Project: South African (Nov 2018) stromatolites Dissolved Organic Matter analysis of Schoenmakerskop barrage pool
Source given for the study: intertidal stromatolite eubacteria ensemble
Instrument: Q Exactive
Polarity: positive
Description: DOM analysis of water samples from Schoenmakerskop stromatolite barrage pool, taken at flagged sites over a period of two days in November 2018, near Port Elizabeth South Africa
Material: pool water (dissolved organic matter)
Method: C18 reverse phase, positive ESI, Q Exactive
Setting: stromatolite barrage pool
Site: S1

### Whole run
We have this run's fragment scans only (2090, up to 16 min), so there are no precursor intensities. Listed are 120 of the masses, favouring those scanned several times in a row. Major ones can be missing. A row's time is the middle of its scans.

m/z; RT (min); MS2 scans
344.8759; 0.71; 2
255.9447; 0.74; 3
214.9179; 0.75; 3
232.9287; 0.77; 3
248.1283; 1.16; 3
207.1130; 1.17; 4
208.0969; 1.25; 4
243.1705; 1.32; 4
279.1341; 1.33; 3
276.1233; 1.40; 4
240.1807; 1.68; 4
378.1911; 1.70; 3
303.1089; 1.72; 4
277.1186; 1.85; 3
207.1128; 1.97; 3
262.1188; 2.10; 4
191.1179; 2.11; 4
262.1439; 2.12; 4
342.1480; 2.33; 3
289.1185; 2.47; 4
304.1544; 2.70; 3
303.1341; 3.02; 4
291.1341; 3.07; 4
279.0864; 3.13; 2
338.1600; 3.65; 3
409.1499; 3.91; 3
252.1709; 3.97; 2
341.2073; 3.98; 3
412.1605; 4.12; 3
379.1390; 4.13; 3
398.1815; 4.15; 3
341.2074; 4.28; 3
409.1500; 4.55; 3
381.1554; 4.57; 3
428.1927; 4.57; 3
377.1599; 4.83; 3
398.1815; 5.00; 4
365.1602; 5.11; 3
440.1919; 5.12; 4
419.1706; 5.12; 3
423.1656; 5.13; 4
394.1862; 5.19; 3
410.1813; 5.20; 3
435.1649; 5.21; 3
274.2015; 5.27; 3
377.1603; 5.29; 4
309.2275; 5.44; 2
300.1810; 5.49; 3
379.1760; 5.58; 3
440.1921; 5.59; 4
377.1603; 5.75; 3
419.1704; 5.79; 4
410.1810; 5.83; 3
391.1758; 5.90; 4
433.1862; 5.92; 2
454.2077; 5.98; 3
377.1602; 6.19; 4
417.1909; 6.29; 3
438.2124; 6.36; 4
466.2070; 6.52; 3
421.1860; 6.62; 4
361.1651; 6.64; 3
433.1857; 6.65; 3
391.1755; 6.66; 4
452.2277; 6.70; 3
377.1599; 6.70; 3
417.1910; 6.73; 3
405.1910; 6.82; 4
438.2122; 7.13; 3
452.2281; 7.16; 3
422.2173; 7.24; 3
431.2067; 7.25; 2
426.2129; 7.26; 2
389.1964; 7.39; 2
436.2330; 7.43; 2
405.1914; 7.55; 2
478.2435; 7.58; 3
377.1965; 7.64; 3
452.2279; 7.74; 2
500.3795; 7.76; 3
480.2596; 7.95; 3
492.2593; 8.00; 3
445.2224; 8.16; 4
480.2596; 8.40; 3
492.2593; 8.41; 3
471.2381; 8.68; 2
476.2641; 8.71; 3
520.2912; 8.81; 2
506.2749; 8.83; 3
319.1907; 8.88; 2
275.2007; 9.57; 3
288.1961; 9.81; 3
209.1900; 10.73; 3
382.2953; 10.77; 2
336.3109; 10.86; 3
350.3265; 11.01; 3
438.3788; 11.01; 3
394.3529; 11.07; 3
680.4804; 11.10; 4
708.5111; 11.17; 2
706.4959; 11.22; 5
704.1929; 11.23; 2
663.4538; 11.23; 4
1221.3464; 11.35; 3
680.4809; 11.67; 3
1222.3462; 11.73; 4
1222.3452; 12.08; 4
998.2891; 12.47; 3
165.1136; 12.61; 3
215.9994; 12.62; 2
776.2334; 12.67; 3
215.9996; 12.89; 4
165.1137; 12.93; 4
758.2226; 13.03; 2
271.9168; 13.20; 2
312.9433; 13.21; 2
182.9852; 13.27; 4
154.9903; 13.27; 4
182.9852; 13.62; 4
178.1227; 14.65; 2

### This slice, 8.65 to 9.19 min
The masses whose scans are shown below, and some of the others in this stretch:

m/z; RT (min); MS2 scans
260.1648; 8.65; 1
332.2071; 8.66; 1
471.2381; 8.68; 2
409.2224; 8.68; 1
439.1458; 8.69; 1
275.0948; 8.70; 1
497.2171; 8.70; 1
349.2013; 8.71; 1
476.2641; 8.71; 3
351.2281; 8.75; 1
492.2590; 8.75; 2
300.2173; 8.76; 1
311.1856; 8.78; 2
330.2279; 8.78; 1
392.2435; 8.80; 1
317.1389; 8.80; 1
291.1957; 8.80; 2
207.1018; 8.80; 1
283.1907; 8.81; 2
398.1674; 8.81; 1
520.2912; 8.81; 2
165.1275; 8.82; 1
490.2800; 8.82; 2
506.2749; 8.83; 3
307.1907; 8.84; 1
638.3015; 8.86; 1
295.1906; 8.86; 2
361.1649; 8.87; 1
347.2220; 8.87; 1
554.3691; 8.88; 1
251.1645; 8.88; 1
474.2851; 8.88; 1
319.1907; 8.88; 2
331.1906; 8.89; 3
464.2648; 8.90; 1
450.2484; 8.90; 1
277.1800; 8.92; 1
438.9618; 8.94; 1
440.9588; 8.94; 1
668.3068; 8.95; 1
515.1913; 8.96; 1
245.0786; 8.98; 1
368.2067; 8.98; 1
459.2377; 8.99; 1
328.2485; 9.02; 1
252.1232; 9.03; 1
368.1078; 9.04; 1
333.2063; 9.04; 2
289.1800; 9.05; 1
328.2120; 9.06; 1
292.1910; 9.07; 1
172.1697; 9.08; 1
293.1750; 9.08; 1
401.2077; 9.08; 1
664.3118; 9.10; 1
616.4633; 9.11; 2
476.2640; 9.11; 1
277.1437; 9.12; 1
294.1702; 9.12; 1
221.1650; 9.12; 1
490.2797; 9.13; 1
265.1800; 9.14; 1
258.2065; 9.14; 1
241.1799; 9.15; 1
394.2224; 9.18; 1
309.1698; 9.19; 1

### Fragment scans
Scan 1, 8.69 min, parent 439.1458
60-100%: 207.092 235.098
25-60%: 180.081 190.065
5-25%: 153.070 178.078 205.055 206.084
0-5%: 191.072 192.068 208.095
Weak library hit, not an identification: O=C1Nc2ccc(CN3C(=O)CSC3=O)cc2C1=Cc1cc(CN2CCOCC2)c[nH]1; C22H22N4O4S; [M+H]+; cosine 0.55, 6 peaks.

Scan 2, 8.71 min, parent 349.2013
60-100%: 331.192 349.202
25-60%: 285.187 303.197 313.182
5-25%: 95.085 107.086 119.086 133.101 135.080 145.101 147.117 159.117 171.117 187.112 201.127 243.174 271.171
Likely formula C20H28O5 ([M+H]+, ion C20H29O5+). (p = 0.88).
Peaks: 349.202 precursor | 243.174 C17H23O+ | 201.127 C14H17O+ | 187.112 C13H15O+ | 171.117 C13H15+ | 159.117 C12H15+ | 147.117 C11H15+ | 145.101 C11H13+ | 135.080 C9H11O+ | 133.101 C10H13+ | 119.086 C9H11+ | 107.086 C8H11+ | 95.085 C7H11+

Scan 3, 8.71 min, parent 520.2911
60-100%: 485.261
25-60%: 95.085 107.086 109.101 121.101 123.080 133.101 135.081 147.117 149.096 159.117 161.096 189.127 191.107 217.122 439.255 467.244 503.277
Likely formula C28H38O8 ([M+NH4]+, ion C28H42NO8+). (p = 0.96).
Peaks: 467.244 C28H35O6+ (2 H2O + NH3 lost) | 217.122 C14H17O2+ | 191.107 C12H15O2+ | 189.127 C13H17O+ | 161.096 C11H13O+ | 159.117 C12H15+ | 149.096 C10H13O+ | 147.117 C11H15+ | 135.081 C9H11O+ | 133.101 C10H13+ | 123.080 C8H11O+ | 121.101 C9H13+ | 109.101 C8H13+ | 107.086 C8H11+ | 95.085 C7H11+

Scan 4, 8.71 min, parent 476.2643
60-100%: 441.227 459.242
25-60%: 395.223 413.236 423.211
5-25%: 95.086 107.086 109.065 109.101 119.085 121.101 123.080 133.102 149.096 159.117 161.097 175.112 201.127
Likely formula C26H34O7 ([M+NH4]+, ion C26H38NO7+). (p = 0.76).
Peaks: 441.227 C26H33O6+ (H2O + NH3 lost) | 395.223 C25H31O4+ | 201.127 C14H17O+ | 175.112 C12H15O+ | 161.097 C11H13O+ | 159.117 C12H15+ | 149.096 C10H13O+ | 133.102 C10H13+ | 123.080 C8H11O+ | 121.101 C9H13+ | 119.085 C9H11+ | 109.101 C8H13+ | 109.065 C7H9O+ | 107.086 C8H11+ | 95.086 C7H11+

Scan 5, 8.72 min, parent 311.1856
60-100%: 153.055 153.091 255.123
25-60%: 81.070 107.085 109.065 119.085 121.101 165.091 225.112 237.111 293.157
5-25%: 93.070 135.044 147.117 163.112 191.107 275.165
Likely formula C17H26O5 ([M+H]+, ion C17H27O5+). (p = 0.74).
Peaks: 275.165 C17H23O3+ (2 H2O lost) | 255.123 C13H19O5+ (C4H8 lost) | 237.111 C13H17O4+ (C4H10O lost) | 225.112 C12H17O4+ (C5H10O lost) | 191.107 C12H15O2+ | 165.091 C10H13O2+ | 163.112 C11H15O+ | 153.091 C9H13O2+ | 153.055 C8H9O3+ | 147.117 C11H15+ | 135.044 C8H7O2+ | 121.101 C9H13+ | 119.085 C9H11+ | 109.065 C7H9O+ | 107.085 C8H11+ | 93.070 C7H9+ | 81.070 C6H9+

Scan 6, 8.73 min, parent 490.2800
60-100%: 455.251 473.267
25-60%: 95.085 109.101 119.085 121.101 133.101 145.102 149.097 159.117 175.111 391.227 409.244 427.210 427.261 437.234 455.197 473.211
Small ions: 159.117 C12H15+, 149.097 C10H13O+, 145.102 C11H13+, 133.101 C10H13+, 121.101 C9H13+, 119.085 C9H11+, 109.101 C8H13+, 95.085 C7H11+.

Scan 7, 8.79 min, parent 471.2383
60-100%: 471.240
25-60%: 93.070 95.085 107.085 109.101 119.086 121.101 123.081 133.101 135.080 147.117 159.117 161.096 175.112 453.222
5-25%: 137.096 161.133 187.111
Tentative composition C27H35O7+. (p = 0.82).
Peaks: 471.240 precursor | 187.111 C13H15O+ | 175.112 C12H15O+ | 161.133 C12H17+ | 161.096 C11H13O+ | 159.117 C12H15+ | 147.117 C11H15+ | 137.096 C9H13O+ | 135.080 C9H11O+ | 133.101 C10H13+ | 123.081 C8H11O+ | 121.101 C9H13+ | 119.086 C9H11+ | 109.101 C8H13+ | 107.085 C8H11+ | 95.085 C7H11+ | 93.070 C7H9+

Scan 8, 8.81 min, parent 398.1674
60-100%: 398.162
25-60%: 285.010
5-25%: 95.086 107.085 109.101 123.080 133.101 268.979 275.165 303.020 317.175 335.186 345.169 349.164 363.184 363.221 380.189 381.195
Reads as siloxane background ion. This scan alone may not settle the call. (p = 0.93)

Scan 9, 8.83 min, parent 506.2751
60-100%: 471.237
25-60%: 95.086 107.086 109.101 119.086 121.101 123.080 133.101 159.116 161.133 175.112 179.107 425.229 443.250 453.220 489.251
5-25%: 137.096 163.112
Tentative composition C27H40NO8+. (p = 0.59).
Peaks: 471.237 C27H35O7+ (H2O + NH3 lost) | 179.107 C11H15O2+ | 175.112 C12H15O+ | 163.112 C11H15O+ | 161.133 C12H17+ | 159.116 C12H15+ | 137.096 C9H13O+ | 133.101 C10H13+ | 123.080 C8H11O+ | 121.101 C9H13+ | 119.086 C9H11+ | 109.101 C8H13+ | 107.086 C8H11+ | 95.086 C7H11+

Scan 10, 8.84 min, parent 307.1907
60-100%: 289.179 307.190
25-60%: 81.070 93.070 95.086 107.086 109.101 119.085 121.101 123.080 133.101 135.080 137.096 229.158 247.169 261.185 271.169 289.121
Ion formula C18H27O4+; adduct and structure open. (p = 1.00).
Peaks: 307.190 precursor | 271.169 C18H23O2+ (2 H2O lost) | 261.185 C17H25O2+ (CH2O2 lost) | 247.169 C16H23O2+ (C2H4O2 lost) | 229.158 C16H21O+ (C2H6O3 lost) | 137.096 C9H13O+ | 135.080 C9H11O+ | 133.101 C10H13+ | 123.080 C8H11O+ | 121.101 C9H13+ | 119.085 C9H11+ | 109.101 C8H13+ | 107.086 C8H11+ | 95.086 C7H11+ | 93.070 C7H9+ | 81.070 C6H9+

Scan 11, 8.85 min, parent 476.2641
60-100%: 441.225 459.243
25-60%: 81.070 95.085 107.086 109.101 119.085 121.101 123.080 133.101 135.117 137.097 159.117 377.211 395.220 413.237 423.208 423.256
Likely formula C26H34O7 ([M+NH4]+, ion C26H38NO7+). This scan alone may not settle the call. (p = 0.71).
Peaks: 395.220 C25H31O4+ | 377.211 C25H29O3+ | 159.117 C12H15+ | 137.097 C9H13O+ | 135.117 C10H15+ | 133.101 C10H13+ | 123.080 C8H11O+ | 121.101 C9H13+ | 119.085 C9H11+ | 109.101 C8H13+ | 107.086 C8H11+ | 95.085 C7H11+ | 81.070 C6H9+

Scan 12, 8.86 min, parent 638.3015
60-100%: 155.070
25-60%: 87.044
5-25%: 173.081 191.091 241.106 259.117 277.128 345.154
[M+NH4]+ of C28H44O15, probably CC(O)CC(=O)OC(C)CC(=O)OC(C)CC(=O)OC(C)CC(=O)OC(C)CC(=O)OC(C)CC(=O)OC(C)CC(=O)O. (p = 0.73). Likely class: Carboxylic acids and derivatives.
Peaks: 345.154 C16H25O8+ | 277.128 C12H21O7+ | 259.117 C12H19O6+ | 241.106 C12H17O5+ | 191.091 C8H15O5+ | 173.081 C8H13O4+ | 155.070 C8H11O3+ | 87.044 C4H7O2+
Possible structures for C28H44O15 [M+NH4]+ (probability): CC(O)CC(=O)OC(C)CC(=O)OC(C)CC(=O)OC(C)CC(=O)OC(C)CC(=O)OC(C)CC(=O)OC(C)CC(=O)O, p=0.73 | not listed, p=0.27

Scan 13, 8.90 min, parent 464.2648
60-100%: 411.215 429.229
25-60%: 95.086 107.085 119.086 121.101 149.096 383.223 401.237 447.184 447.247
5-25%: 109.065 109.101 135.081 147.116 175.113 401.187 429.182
Likely formula C25H34O7 ([M+NH4]+, ion C25H38NO7+). (p = 0.94).
Peaks: 383.223 C24H31O4+ | 149.096 C10H13O+ | 147.116 C11H15+ | 135.081 C9H11O+ | 121.101 C9H13+ | 119.086 C9H11+ | 109.101 C8H13+ | 109.065 C7H9O+ | 107.085 C8H11+ | 95.086 C7H11+

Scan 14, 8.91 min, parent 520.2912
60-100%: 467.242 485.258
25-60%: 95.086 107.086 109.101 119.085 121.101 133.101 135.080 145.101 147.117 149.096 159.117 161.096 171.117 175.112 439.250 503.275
Likely formula C28H38O8 ([M+NH4]+, ion C28H42NO8+). (p = 0.76).
Peaks: 467.242 C28H35O6+ (2 H2O + NH3 lost) | 175.112 C12H15O+ | 171.117 C13H15+ | 161.096 C11H13O+ | 159.117 C12H15+ | 149.096 C10H13O+ | 147.117 C11H15+ | 145.101 C11H13+ | 135.080 C9H11O+ | 133.101 C10H13+ | 121.101 C9H13+ | 119.085 C9H11+ | 109.101 C8H13+ | 107.086 C8H11+ | 95.086 C7H11+

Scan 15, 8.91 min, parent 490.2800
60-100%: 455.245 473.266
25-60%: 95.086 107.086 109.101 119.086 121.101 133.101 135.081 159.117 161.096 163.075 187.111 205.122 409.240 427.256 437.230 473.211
Tentative composition C27H40NO7+. Another ion of the same compound would help confirm this. (p = 0.55).
Peaks: 427.256 C22H37NO7+• | 205.122 C13H17O2+ | 187.111 C13H15O+ | 163.075 C10H11O2+ | 161.096 C11H13O+ | 159.117 C12H15+ | 135.081 C9H11O+ | 133.101 C10H13+ | 121.101 C9H13+ | 119.086 C9H11+ | 109.101 C8H13+ | 107.086 C8H11+ | 95.086 C7H11+

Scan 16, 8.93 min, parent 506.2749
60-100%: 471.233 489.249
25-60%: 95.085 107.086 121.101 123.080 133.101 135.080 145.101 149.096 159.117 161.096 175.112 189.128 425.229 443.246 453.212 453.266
Tentative composition C27H40NO8+. (p = 0.59).
Peaks: 489.249 C27H37O8+ (NH3 lost) | 189.128 C13H17O+ | 175.112 C12H15O+ | 161.096 C11H13O+ | 159.117 C12H15+ | 149.096 C10H13O+ | 145.101 C11H13+ | 135.080 C9H11O+ | 133.101 C10H13+ | 123.080 C8H11O+ | 121.101 C9H13+ | 107.086 C8H11+ | 95.085 C7H11+

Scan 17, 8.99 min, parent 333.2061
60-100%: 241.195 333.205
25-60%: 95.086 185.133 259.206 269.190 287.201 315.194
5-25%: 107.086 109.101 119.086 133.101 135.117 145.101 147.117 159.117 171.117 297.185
Likely formula C20H28O4 ([M+H]+, ion C20H29O4+). (p = 0.72).
Peaks: 333.205 precursor | 297.185 C20H25O2+ (2 H2O lost) | 287.201 C19H27O2+ (CH2O2 lost) | 269.190 C19H25O+ (CH2O2 + H2O lost) | 259.206 C18H27O+ (C2H2O3 lost) | 241.195 C18H25+ (C2H4O4 lost) | 185.133 C14H17+ | 171.117 C13H15+ | 159.117 C12H15+ | 147.117 C11H15+ | 145.101 C11H13+ | 135.117 C10H15+ | 133.101 C10H13+ | 119.086 C9H11+ | 109.101 C8H13+ | 107.086 C8H11+ | 95.086 C7H11+

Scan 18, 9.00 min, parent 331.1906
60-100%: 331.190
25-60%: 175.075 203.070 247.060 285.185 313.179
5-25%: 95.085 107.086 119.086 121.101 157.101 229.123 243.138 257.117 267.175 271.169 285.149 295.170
Ion formula C20H27O4+; adduct and structure open. (p = 1.00).
Peaks: 331.190 precursor | 295.170 C20H23O2+ (2 H2O lost) | 285.185 C19H25O2+ (CH2O2 lost) | 285.149 C18H21O3+ (C2H6O lost) | 271.169 C18H23O2+ (C2H4O2 lost) | 267.175 C19H23O+ (CH2O2 + H2O lost) | 257.117 C16H17O3+ (C4H10O lost) | 243.138 C16H19O2+ (C4H8O2 lost) | 229.123 C15H17O2+ | 203.070 C12H11O3+ | 175.075 C11H11O2+ | 157.101 C12H13+ | 121.101 C9H13+ | 119.086 C9H11+ | 107.086 C8H11+ | 95.085 C7H11+
Possible structures for C20H26O4 [M+H]+ (probability): Sarcostolide C, CC1=CC(=O)CC2=CC(OC2=O)C(C(C)C)CC(=O)C(C)=CCC1, p=0.30 | not listed, p=0.70

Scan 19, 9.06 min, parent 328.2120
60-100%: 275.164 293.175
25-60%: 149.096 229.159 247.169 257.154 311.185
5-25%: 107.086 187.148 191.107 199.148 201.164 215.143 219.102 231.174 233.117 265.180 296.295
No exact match. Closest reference: Isolactarorufin, CC1(C)CC2C(C1)C(C)(O)C13CC1(COC3=O)C2O ([M+NH4]+ 284.1856), shifted by +44.0262 (+C2H4O). Formula C17H26O5, [M+NH4]+. The formula is firmer than the structure.
Peaks: 311.185 C17H27O5+ (NH3 lost) | 293.175 C17H25O4+ (H2O + NH3 lost) | 275.164 C17H23O3+ (2 H2O + NH3 lost) | 265.180 C16H25O3+ (CH5NO2 lost) | 257.154 C17H21O2+ | 247.169 C16H23O2+ | 229.159 C16H21O+ | 215.143 C15H19O+ | 149.096 C10H13O+ | 107.086 C8H11+

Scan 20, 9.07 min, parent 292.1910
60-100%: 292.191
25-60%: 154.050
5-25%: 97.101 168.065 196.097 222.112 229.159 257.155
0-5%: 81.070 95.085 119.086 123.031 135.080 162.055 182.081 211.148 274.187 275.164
Ion formula C17H26NO3+; adduct and structure open. (p = 1.00).
Peaks: 292.191 precursor | 275.164 C17H23O3+ (NH3 lost) | 257.155 C17H21O2+ (H2O + NH3 lost) | 229.159 C16H21O+ (CH5NO2 lost) | 222.112 C12H16NO3+ (C5H10 lost) | 211.148 C16H19+ | 196.097 C10H14NO3+ (C7H12 lost) | 182.081 C9H12NO3+ | 168.065 C8H10NO3+ | 162.055 C9H8NO2+ | 154.050 C7H8NO3+ | 135.080 C9H11O+ | 119.086 C9H11+ | 97.101 C7H13+ | 95.085 C7H11+ | 81.070 C6H9+

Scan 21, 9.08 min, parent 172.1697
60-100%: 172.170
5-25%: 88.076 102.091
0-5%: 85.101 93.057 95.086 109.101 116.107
Likely formula C10H21NO ([M+H]+, ion C10H22NO+). (p = 1.00).
Peaks: 172.170 precursor | 116.107 C6H14NO+ (C4H8 lost) | 109.101 C8H13+ | 102.091 C5H12NO+ (C5H10 lost) | 95.086 C7H11+ | 88.076 C4H10NO+ (C6H12 lost) | 85.101 C6H13+ (C4H9NO lost)
Possible structures for C10H21NO [M+H]+ (probability): Decanamide, CCCCCCCCCC(N)=O, p=0.20 | not listed, p=0.80

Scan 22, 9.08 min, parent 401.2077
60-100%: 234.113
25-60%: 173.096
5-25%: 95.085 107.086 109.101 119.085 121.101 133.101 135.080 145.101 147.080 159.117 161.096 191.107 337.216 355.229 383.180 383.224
Candidate ion formulas, none certain: C22H29N2O5+ 0.52. Top candidate: [M+H]+ of C22H28N2O5. If C22H29N2O5+: peaks explained: 234.113 C13H16NO3+, 191.107 C12H15O2+, 173.096 C12H13O+, 161.096 C11H13O+, 159.117 C12H15+, 147.080 C10H11O+, 145.101 C11H13+, 135.080 C9H11O+, 133.101 C10H13+, 121.101 C9H13+, 119.085 C9H11+, 109.101 C8H13+, 107.086 C8H11+, 95.085 C7H11+.

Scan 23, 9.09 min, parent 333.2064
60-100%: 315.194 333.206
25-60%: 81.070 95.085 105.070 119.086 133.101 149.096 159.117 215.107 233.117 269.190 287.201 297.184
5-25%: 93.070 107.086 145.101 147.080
Ion formula C20H29O4+; adduct and structure open. (p = 1.00).
Peaks: 333.206 precursor | 297.184 C20H25O2+ (2 H2O lost) | 287.201 C19H27O2+ (CH2O2 lost) | 269.190 C19H25O+ (CH2O2 + H2O lost) | 233.117 C14H17O3+ | 215.107 C14H15O2+ | 159.117 C12H15+ | 149.096 C10H13O+ | 147.080 C10H11O+ | 145.101 C11H13+ | 133.101 C10H13+ | 119.086 C9H11+ | 107.086 C8H11+ | 105.070 C8H9+ | 95.085 C7H11+ | 93.070 C7H9+ | 81.070 C6H9+

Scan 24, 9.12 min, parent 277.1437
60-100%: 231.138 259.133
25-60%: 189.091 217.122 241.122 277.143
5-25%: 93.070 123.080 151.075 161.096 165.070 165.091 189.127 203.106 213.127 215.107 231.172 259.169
Ion formula C16H21O4+; adduct and structure open. (p = 1.00).
Peaks: 277.143 precursor | 259.133 C16H19O3+ (H2O lost) | 241.122 C16H17O2+ (2 H2O lost) | 231.138 C15H19O2+ (CH2O2 lost) | 217.122 C14H17O2+ (C2H4O2 lost) | 215.107 C14H15O2+ (C2H6O2 lost) | 213.127 C15H17O+ (CH2O2 + H2O lost) | 203.106 C13H15O2+ (C3H6O2 lost) | 189.127 C13H17O+ (C3H4O3 lost) | 189.091 C12H13O2+ (C4H8O2 lost) | 165.091 C10H13O2+ | 165.070 C13H9+ | 161.096 C11H13O+ | 151.075 C9H11O2+ | 123.080 C8H11O+ | 93.070 C7H9+

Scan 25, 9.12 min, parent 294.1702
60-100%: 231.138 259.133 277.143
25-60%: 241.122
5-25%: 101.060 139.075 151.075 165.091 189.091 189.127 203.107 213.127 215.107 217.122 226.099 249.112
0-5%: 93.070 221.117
Likely formula C16H20O4 ([M+NH4]+, ion C16H24NO4+). (p = 0.99).
Peaks: 277.143 C16H21O4+ (NH3 lost) | 259.133 C16H19O3+ (H2O + NH3 lost) | 249.112 C14H17O4+ (C2H7N lost) | 241.122 C16H17O2+ (2 H2O + NH3 lost) | 231.138 C15H19O2+ (CH5NO2 lost) | 221.117 C13H17O3+ (C3H7NO lost) | 217.122 C14H17O2+ (C2H7NO2 lost) | 215.107 C14H15O2+ | 213.127 C15H17O+ | 203.107 C13H15O2+ (C3H9NO2 lost) | 189.127 C13H17O+ | 189.091 C12H13O2+ | 165.091 C10H13O2+ | 151.075 C9H11O2+ | 139.075 C8H11O2+ | 101.060 C5H9O2+ | 93.070 C7H9+
Possible structures for C16H20O4 [M+NH4]+ (probability): CC1=C(C)C(=O)C(CCC2(C)CCC(=O)O2)=C(C)C1=O, p=0.24 | CC(=CCC1=C(C)C(=O)C(C)=C(C)C1=O)CCC(=O)O, p=0.16 | not listed, p=0.60

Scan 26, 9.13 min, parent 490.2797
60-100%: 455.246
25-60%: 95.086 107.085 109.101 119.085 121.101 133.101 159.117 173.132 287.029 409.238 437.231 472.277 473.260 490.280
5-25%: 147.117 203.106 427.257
Tentative composition C27H40NO7+. This scan alone may not settle the call. (p = 0.80).
Peaks: 490.280 precursor | 437.231 C27H33O5+ (2 H2O + NH3 lost) | 427.257 C22H37NO7+• | 409.238 C26H33O4+ | 203.106 C13H15O2+ | 173.132 C13H17+ | 159.117 C12H15+ | 147.117 C11H15+ | 133.101 C10H13+ | 121.101 C9H13+ | 119.085 C9H11+ | 109.101 C8H13+ | 107.085 C8H11+ | 95.086 C7H11+

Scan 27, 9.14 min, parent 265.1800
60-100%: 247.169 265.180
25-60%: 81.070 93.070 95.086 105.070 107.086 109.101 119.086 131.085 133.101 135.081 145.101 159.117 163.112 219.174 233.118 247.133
Ion formula C16H25O3+; adduct and structure open. (p = 0.99).
Peaks: 265.180 precursor | 247.169 C16H23O2+ (H2O lost) | 219.174 C15H23O+ (CH2O2 lost) | 163.112 C11H15O+ | 159.117 C12H15+ | 145.101 C11H13+ | 135.081 C9H11O+ | 133.101 C10H13+ | 131.085 C10H11+ | 119.086 C9H11+ | 109.101 C8H13+ | 107.086 C8H11+ | 105.070 C8H9+ | 95.086 C7H11+ | 93.070 C7H9+ | 81.070 C6H9+

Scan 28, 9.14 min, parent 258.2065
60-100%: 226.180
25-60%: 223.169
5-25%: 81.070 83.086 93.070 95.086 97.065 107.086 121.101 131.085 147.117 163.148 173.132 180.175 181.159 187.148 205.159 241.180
Ion formula C14H28NO3+; adduct and structure open. (p = 1.00).
Peaks: 241.180 C14H25O3+ (NH3 lost) | 226.180 C13H24NO2+ (CH4O lost) | 223.169 C14H23O2+ (H2O + NH3 lost) | 205.159 C14H21O+ (2 H2O + NH3 lost) | 187.148 C14H19+ | 181.159 C12H21O+ (C2H7NO2 lost) | 180.175 C12H22N+ (C2H6O3 lost) | 173.132 C13H17+ | 163.148 C12H19+ | 147.117 C11H15+ | 131.085 C10H11+ | 121.101 C9H13+ | 107.086 C8H11+ | 97.065 C6H9O+ | 95.086 C7H11+ | 93.070 C7H9+ | 83.086 C6H11+ | 81.070 C6H9+

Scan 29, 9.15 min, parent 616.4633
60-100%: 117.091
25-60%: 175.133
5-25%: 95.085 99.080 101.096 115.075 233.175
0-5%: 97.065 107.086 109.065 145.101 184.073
PPG (10), CC(O)COC(C)COC(C)COC(C)COC(C)COC(C)COC(C)COC(C)COC(C)COC(C)CO or a close isomer (C30H62O11, [M+NH4]+). (p = 0.91). Likely class: Organooxygen compounds.
Peaks: 233.175 C12H25O4+ | 175.133 C9H19O3+ | 145.101 C11H13+ | 117.091 C6H13O2+ | 115.075 C6H11O2+ | 109.065 C7H9O+ | 107.086 C8H11+ | 101.096 C6H13O+ | 99.080 C6H11O+ | 97.065 C6H9O+ | 95.085 C7H11+
Possible structures for C30H62O11 [M+NH4]+ (probability): PPG (10), CC(O)COC(C)COC(C)COC(C)COC(C)COC(C)COC(C)COC(C)COC(C)COC(C)CO, p=0.46 | CC(O)COC(C)COC(C)COC(C)COC(C)COCC(C)OCC(C)OCC(C)OCC(C)OCC(C)O, p=0.10 | not listed, p=0.44

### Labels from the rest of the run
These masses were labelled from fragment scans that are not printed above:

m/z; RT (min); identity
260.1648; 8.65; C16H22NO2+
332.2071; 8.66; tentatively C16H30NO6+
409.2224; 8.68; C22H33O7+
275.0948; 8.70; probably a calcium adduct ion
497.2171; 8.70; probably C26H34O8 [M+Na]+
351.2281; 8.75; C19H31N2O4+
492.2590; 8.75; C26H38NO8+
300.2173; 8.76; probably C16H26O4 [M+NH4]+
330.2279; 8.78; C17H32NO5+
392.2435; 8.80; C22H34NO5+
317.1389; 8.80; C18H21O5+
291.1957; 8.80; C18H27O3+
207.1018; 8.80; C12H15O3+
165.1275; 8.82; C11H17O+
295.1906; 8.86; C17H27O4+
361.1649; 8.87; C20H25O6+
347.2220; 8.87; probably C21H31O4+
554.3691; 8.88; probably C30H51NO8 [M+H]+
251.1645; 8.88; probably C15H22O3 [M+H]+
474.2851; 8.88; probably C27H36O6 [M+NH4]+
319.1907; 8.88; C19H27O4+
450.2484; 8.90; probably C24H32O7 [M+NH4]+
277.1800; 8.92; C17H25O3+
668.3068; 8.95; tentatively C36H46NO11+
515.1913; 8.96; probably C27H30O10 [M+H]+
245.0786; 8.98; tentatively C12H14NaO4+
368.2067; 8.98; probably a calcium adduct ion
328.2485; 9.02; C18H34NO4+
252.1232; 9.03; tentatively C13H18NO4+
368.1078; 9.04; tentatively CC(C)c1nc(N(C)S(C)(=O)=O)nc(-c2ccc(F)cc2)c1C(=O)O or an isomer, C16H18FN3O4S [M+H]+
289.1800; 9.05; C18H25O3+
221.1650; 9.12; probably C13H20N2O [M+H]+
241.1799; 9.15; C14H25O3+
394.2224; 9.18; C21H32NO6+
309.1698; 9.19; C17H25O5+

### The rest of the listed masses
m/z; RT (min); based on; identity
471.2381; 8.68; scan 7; tentatively C27H35O7+
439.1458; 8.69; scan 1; unassigned
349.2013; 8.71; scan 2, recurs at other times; probably C20H28O5 [M+H]+ (perhaps background, or a peak's tail)
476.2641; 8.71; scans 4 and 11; probably C26H34O7 [M+NH4]+
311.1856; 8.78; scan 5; probably C17H26O5 [M+H]+
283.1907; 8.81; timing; probably [M+H]+ of the molecule that gives 300.2173 (C16H26O4)
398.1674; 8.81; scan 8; probably a siloxane background ion
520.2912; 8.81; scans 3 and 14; probably C28H38O8 [M+NH4]+
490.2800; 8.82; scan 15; tentatively C27H40NO7+
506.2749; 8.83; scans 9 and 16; tentatively C27H40NO8+
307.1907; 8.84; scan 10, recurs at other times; C18H27O4+ (perhaps background, or a peak's tail)
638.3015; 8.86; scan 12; likely CC(O)CC(=O)OC(C)CC(=O)OC(C)CC(=O)OC(C)CC(=O)OC(C)CC(=O)OC(C)CC(=O)OC(C)CC(=O)O, C28H44O15 [M+NH4]+, usually a lab contaminant
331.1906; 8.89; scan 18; C20H27O4+
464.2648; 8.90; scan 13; probably C25H34O7 [M+NH4]+
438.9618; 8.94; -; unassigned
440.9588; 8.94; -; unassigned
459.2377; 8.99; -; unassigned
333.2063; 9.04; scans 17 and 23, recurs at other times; probably C20H28O4 [M+H]+ (perhaps background, or a peak's tail)
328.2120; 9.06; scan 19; probably C17H26O5 [M+NH4]+
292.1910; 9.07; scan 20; C17H26NO3+
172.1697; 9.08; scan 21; probably C10H21NO [M+H]+
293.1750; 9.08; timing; probably [M+H-H2O]+ of the molecule that gives 328.2120 (C17H26O5)
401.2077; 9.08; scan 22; unassigned
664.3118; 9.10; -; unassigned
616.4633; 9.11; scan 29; PPG (10) or an isomer, C30H62O11 [M+NH4]+, usually a lab contaminant
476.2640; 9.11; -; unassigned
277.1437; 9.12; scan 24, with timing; probably [M+H]+ of the molecule that gives 294.1702 (C16H20O4)
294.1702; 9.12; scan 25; probably C16H20O4 [M+NH4]+
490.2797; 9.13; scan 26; tentatively C27H40NO7+
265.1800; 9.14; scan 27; C16H25O3+
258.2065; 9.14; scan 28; C14H28NO3+

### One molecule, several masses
- At 8.76 min, 2 masses probably come from one molecule, C16H26O4: 300.2173 [M+NH4]+ and 283.1907 [M+H]+.
- At 9.06 min, 2 masses probably come from one molecule, C17H26O5: 328.2120 [M+NH4]+ and 293.1750 [M+H-H2O]+.
- At 9.12 min, 2 masses probably come from one molecule, C16H20O4: 294.1702 [M+NH4]+ and 277.1437 [M+H]+.